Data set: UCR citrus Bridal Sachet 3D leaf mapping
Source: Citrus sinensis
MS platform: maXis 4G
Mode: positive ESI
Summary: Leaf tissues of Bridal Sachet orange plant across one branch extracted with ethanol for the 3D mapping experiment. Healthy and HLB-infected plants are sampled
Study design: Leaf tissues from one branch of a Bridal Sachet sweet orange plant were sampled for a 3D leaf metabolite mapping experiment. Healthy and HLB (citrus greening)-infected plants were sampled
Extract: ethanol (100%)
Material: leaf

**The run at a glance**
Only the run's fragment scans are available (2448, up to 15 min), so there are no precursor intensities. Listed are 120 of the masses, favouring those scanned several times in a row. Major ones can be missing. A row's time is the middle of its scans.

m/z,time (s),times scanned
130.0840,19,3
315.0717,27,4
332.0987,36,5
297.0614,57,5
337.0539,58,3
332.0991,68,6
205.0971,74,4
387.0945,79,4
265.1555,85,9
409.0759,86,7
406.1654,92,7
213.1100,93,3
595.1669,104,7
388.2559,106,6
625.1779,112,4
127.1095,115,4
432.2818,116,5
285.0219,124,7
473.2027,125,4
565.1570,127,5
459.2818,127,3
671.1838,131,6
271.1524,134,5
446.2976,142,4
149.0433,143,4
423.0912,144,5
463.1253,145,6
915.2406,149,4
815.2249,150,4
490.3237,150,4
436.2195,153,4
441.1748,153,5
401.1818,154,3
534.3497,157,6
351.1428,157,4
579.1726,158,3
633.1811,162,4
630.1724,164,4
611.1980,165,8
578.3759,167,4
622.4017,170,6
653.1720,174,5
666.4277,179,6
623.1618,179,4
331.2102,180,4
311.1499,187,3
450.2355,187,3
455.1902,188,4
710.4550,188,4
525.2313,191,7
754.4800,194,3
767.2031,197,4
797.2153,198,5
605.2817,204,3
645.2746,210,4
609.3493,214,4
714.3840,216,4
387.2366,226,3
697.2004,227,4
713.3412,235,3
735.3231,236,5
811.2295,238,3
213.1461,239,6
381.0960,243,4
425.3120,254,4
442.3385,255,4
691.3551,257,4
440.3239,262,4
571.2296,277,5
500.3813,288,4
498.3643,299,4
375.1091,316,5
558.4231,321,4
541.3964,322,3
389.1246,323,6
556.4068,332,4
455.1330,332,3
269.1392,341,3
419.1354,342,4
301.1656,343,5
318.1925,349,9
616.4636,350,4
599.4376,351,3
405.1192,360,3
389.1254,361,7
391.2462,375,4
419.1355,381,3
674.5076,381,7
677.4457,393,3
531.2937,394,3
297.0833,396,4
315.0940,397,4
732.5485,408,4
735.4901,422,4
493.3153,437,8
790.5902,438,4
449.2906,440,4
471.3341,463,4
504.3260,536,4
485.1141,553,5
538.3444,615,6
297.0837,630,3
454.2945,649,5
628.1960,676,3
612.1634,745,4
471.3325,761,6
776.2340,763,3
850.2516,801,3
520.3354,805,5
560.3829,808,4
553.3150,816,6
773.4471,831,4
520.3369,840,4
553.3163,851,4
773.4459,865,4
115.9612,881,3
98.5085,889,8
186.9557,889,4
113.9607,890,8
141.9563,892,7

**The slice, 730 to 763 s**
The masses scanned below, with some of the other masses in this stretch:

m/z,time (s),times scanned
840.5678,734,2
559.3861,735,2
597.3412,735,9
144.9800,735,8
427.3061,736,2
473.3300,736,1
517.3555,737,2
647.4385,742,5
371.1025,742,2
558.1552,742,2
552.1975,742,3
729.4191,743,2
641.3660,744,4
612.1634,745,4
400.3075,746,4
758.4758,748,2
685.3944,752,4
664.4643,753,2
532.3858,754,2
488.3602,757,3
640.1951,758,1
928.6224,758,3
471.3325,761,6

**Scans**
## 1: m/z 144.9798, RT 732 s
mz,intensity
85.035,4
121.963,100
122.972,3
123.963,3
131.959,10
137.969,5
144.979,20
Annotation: Likely inorganic or metal-containing ion. This scan alone may not settle the call. (p = 0.69)

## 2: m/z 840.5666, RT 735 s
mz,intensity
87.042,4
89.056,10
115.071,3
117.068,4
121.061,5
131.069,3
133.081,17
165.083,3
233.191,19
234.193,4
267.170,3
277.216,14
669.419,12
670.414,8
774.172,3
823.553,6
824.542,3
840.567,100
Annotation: Composition C42H82NO15+; not identified further. This scan alone may not settle the call.

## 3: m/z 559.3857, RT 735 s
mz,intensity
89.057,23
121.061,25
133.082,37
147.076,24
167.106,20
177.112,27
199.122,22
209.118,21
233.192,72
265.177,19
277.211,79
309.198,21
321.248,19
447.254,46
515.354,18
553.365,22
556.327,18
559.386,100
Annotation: Tentative composition C30H55O9+. This scan alone may not settle the call. Some main peaks are unassigned, so the spectrum may be mixed.

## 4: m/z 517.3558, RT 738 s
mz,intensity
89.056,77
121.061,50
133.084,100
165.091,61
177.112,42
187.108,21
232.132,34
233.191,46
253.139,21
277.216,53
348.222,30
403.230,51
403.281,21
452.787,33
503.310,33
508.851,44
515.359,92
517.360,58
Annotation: Tentative composition C28H51O8+. What was isolated is the M+2 isotope of that ion.

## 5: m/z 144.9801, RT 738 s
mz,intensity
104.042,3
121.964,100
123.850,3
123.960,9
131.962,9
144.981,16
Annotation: Likely inorganic or metal-containing ion. This scan alone may not settle the call. (p = 0.58)

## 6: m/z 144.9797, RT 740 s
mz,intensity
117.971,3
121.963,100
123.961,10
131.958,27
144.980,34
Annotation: Likely inorganic or metal-containing ion. This scan alone may not settle the call. (p = 0.62)

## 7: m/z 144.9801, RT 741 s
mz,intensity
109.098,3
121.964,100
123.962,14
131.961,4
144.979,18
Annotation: Likely inorganic or metal-containing ion. This scan alone may not settle the call. (p = 0.62)

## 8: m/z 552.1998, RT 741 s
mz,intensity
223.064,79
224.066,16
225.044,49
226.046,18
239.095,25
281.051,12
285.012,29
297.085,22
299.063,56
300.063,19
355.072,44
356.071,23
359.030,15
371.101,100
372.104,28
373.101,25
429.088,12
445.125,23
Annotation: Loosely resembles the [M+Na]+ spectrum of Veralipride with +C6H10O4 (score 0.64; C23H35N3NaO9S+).

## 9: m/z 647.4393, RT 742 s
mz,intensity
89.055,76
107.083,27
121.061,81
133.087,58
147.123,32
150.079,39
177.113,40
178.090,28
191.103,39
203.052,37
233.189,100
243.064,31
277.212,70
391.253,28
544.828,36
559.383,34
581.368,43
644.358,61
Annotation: Tentative composition C34H63O11+. This scan alone may not settle the call. Some main peaks are unassigned, so the spectrum may be mixed.

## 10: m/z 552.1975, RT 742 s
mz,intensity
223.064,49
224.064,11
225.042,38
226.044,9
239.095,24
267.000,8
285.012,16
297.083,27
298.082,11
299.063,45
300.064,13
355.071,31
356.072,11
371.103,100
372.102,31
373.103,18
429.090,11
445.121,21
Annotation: Likely siloxane background ion. (p = 0.95)

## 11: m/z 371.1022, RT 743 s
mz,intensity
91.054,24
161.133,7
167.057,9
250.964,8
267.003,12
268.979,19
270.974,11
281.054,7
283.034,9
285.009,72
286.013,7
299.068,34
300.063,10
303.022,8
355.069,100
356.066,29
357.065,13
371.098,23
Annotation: Likely siloxane background ion. (p = 0.95)

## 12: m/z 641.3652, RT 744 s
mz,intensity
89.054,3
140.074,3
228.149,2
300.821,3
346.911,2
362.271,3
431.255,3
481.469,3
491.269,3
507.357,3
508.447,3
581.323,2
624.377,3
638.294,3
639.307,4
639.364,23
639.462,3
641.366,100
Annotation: Composition C32H58KO10+; not identified further. This ion alone may not settle the call.

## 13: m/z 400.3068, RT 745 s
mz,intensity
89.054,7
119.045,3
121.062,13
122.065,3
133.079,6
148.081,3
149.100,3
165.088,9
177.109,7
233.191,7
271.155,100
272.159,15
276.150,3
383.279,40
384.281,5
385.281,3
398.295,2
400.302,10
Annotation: Ion C22H42NO5+, likely [M+NH4]+ of C22H38O5; structure open. This scan alone may not settle the call. (p = 0.87).
Possible structures for C22H38O5 [M+NH4]+ (probability): Triton X-45(n=4), CC(C)(C)CC(C)(C)c1ccc(OCCOCCOCCOCCO)cc1 45%; not listed 55%
Peaks: 400.302 C22H42NO5+ (precursor); 383.279 C22H39O5+ (loss of NH3); 271.155 C14H23O5+ (loss of C8H19N)

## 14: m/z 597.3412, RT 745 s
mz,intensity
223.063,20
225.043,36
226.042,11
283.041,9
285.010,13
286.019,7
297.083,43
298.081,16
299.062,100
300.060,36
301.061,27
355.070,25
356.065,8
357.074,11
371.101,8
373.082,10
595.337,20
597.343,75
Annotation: Likely siloxane background ion. (p = 0.95)

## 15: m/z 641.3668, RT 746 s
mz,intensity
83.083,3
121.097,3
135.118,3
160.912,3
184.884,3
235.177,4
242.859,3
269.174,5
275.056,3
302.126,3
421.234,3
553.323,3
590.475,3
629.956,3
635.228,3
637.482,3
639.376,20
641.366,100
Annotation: Composition C32H58KO10+; not identified further. This ion alone may not settle the call.

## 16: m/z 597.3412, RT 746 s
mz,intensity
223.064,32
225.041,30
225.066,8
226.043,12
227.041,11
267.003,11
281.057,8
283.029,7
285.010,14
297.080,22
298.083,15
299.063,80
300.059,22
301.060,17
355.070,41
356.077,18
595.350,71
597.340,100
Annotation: Likely siloxane background ion. (p = 0.95)

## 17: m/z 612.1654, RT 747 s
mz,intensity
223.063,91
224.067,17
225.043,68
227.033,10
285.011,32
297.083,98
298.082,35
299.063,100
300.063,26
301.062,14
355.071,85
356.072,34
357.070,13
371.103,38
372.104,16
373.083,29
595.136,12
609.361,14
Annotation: Likely siloxane background ion. (p = 0.95)

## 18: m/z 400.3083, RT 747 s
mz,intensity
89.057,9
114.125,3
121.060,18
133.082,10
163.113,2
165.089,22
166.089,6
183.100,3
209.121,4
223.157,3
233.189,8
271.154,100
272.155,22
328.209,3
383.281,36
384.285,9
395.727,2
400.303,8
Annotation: [M+NH4]+ of C22H38O5; best candidate, uncertain: Triton X-45(n=4), CC(C)(C)CC(C)(C)c1ccc(OCCOCCOCCOCCO)cc1. (p = 0.66).
Possible structures for C22H38O5 [M+NH4]+ (probability): Triton X-45(n=4), CC(C)(C)CC(C)(C)c1ccc(OCCOCCOCCOCCO)cc1 66%; CCCCCC(C)(C)c1ccc(OCCOCCOCCOCCO)cc1 3%; not listed 31%
Peaks: 400.303 C22H42NO5+ (precursor); 383.281 C22H39O5+ (loss of NH3); 271.154 C14H23O5+ (loss of C8H19N); 165.089 C10H13O2+

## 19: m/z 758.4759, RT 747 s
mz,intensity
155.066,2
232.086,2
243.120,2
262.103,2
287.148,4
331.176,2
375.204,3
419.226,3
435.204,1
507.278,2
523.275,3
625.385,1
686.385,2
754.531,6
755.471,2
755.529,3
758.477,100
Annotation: Composition C32H72NO18+; not identified further. This ion alone may not settle the call.

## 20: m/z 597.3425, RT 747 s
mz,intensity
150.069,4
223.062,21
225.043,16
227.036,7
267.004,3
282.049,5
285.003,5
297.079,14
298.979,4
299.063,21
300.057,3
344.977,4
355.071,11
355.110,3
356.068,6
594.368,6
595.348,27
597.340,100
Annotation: Composition C30H54KO9+; not identified further. This ion alone may not settle the call.

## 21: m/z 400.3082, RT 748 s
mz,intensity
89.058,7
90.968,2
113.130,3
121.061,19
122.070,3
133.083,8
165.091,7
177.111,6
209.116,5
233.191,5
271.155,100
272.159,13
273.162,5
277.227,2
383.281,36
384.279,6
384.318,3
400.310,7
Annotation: [M+NH4]+ of C22H38O5; best candidate, uncertain: Triton X-45(n=4), CC(C)(C)CC(C)(C)c1ccc(OCCOCCOCCOCCO)cc1. (p = 0.66). Likely class: Benzene and substituted derivatives.
Possible structures for C22H38O5 [M+NH4]+ (probability): Triton X-45(n=4), CC(C)(C)CC(C)(C)c1ccc(OCCOCCOCCOCCO)cc1 66%; CCCCCC(C)(C)c1ccc(OCCOCCOCCOCCO)cc1 3%; not listed 31%
Peaks: 383.281 C22H39O5+ (loss of NH3); 271.155 C14H23O5+ (loss of C8H19N); 209.116 C12H17O3+; 165.091 C10H13O2+

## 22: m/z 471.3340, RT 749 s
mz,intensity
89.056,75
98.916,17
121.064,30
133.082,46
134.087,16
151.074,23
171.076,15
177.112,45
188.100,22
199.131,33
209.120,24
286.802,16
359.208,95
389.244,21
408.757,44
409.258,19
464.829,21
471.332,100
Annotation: Tentative composition C26H47O7+. This scan alone may not settle the call. Some main peaks are unassigned, so the spectrum may be mixed.

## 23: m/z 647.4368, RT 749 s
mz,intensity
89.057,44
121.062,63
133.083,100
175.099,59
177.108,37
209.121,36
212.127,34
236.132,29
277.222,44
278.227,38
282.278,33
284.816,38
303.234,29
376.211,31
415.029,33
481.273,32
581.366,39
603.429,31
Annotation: Tentative composition C34H63O11+. This scan alone may not settle the call. Some main peaks are unassigned, so the spectrum may be mixed.

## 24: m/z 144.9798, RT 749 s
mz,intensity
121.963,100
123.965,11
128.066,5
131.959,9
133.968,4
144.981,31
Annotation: Likely inorganic or metal-containing ion. This scan alone may not settle the call. (p = 0.71)

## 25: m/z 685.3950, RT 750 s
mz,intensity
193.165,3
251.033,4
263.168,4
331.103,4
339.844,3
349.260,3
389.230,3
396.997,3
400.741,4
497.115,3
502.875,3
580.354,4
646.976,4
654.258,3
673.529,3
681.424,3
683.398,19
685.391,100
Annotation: Composition C34H62KO11+; not identified further. This ion alone may not settle the call.

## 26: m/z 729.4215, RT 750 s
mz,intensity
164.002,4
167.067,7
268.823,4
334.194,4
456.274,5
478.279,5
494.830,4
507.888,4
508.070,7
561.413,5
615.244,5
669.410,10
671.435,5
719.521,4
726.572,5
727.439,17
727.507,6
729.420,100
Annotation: Composition C36H66KO12+; not identified further. This ion alone may not settle the call.

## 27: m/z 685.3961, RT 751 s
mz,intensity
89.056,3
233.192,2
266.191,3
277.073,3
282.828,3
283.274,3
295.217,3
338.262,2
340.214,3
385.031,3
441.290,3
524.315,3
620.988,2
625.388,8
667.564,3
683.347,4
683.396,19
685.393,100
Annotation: Tentative composition C34H62KO11+. This ion alone may not settle the call.

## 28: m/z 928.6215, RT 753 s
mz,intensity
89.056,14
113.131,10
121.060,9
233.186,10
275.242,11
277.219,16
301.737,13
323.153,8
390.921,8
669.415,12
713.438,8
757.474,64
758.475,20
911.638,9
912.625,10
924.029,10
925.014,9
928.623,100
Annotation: By mass alone: 113.131 C8H17+.

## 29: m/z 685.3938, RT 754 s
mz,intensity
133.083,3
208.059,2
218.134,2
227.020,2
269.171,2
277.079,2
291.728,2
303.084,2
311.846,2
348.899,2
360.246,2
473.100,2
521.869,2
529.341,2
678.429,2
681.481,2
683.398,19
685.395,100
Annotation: Tentative composition C34H62KO11+. This ion alone may not settle the call.

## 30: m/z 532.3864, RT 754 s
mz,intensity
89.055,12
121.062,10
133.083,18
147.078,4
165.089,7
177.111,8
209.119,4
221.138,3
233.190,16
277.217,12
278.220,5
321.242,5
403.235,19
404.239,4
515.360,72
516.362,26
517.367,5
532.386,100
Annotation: Likely CC(C)(C)CC(C)(C)c1ccc(OCCOCCOCCOCCOCCOCCOCCO)cc1 (C28H50O8, [M+NH4]+). (p = 0.76). Likely class: Benzene and substituted derivatives.
Possible structures for C28H50O8 [M+NH4]+ (probability): CC(C)(C)CC(C)(C)c1ccc(OCCOCCOCCOCCOCCOCCOCCO)cc1 76%; CCCCCC(C)(C)c1ccc(OCCOCCOCCOCCOCCOCCOCCO)cc1 4%; not listed 20%
Peaks: 532.386 C28H54NO8+ (precursor); 515.360 C28H51O8+ (loss of NH3); 403.235 C20H35O8+ (loss of C8H19N); 277.217 C18H29O2+; 233.190 C16H25O+; 165.089 C10H13O2+

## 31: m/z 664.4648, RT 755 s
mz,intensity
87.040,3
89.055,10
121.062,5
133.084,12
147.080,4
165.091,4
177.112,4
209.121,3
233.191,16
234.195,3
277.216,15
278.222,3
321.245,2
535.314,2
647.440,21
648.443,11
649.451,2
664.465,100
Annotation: [M+NH4]+ of C34H62O11; best candidate, uncertain: Oxtoxynol-10, CC(C)(C)CC(C)(C)c1ccc(OCCOCCOCCOCCOCCOCCOCCOCCOCCOCCO)cc1. (p = 0.59). Likely class: Benzene and substituted derivatives.
Possible structures for C34H62O11 [M+NH4]+ (probability): Oxtoxynol-10, CC(C)(C)CC(C)(C)c1ccc(OCCOCCOCCOCCOCCOCCOCCOCCOCCOCCO)cc1 59%; CCCCCCCCc1ccc(OCCOCCOCCOCCOCCOCCOCCOCCOCCOCCO)cc1 10%; CCCCCC(C)(C)c1ccc(OCCOCCOCCOCCOCCOCCOCCOCCOCCOCCO)cc1 4%; not listed 27%
Peaks: 664.465 C34H66NO11+ (precursor); 647.440 C34H63O11+ (loss of NH3); 535.314 C26H47O11+ (loss of C8H19N); 277.216 C18H29O2+; 233.191 C16H25O+; 177.112 C8H17O4+; 165.091 C10H13O2+; 147.080 C10H11O+; 133.084 C6H13O3+

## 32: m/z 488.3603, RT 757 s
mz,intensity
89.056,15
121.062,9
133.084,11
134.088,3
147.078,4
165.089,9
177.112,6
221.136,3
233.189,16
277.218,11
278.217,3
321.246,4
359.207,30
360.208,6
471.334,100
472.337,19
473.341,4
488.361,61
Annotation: Likely CC(C)(C)CC(C)(C)c1ccc(OCCOCCOCCOCCOCCOCCO)cc1 (C26H46O7, [M+NH4]+). (p = 0.77). Likely class: Benzene and substituted derivatives.
Possible structures for C26H46O7 [M+NH4]+ (probability): CC(C)(C)CC(C)(C)c1ccc(OCCOCCOCCOCCOCCOCCO)cc1 77%; not listed 23%
Peaks: 488.361 C26H50NO7+ (precursor); 471.334 C26H47O7+ (loss of NH3); 359.207 C18H31O7+ (loss of C8H19N); 233.189 C16H25O+

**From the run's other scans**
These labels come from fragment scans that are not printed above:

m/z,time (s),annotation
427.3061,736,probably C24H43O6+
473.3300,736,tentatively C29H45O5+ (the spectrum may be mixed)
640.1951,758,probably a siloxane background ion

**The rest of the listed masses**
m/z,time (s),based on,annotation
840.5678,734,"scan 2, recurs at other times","probably C42H82NO15+ (perhaps background, or a peak's tail)"
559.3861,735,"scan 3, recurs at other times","tentatively C30H55O9+ (the spectrum may be mixed) (perhaps background, or a peak's tail)"
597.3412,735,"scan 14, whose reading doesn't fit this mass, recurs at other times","unknown (perhaps background, or a peak's tail)"
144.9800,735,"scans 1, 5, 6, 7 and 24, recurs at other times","probably an inorganic or metal-containing ion (perhaps background, or a peak's tail)"
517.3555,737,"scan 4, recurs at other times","perhaps an isotope peak of C28H51O8+ (perhaps background, or a peak's tail)"
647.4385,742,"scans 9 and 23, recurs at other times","tentatively C34H63O11+ (the spectrum may be mixed) (perhaps background, or a peak's tail)"
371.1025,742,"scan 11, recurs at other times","probably a siloxane background ion (perhaps background, or a peak's tail)"
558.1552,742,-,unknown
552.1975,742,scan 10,probably a siloxane background ion
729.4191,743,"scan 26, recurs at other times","probably C36H66KO12+ (perhaps background, or a peak's tail)"
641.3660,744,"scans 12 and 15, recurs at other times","probably C32H58KO10+ (perhaps background, or a peak's tail)"
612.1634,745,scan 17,probably a siloxane background ion
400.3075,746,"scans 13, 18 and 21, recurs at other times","tentatively Triton X-45(n=4), C22H38O5 [M+NH4]+, usually a lab contaminant (perhaps background, or a peak's tail)"
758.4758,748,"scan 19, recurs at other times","probably C32H72NO18+ (perhaps background, or a peak's tail)"
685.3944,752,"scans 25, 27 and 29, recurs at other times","probably C34H62KO11+ (perhaps background, or a peak's tail)"
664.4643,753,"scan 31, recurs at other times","tentatively Oxtoxynol-10, C34H62O11 [M+NH4]+, usually a lab contaminant (perhaps background, or a peak's tail)"
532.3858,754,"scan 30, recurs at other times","likely CC(C)(C)CC(C)(C)c1ccc(OCCOCCOCCOCCOCCOCCOCCO)cc1, C28H50O8 [M+NH4]+, usually a lab contaminant (perhaps background, or a peak's tail)"
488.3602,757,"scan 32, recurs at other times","likely CC(C)(C)CC(C)(C)c1ccc(OCCOCCOCCOCCOCCOCCO)cc1, C26H46O7 [M+NH4]+, usually a lab contaminant (perhaps background, or a peak's tail)"
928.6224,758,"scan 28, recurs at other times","unknown (perhaps background, or a peak's tail)"
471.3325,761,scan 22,tentatively C26H47O7+ (the spectrum may be mixed)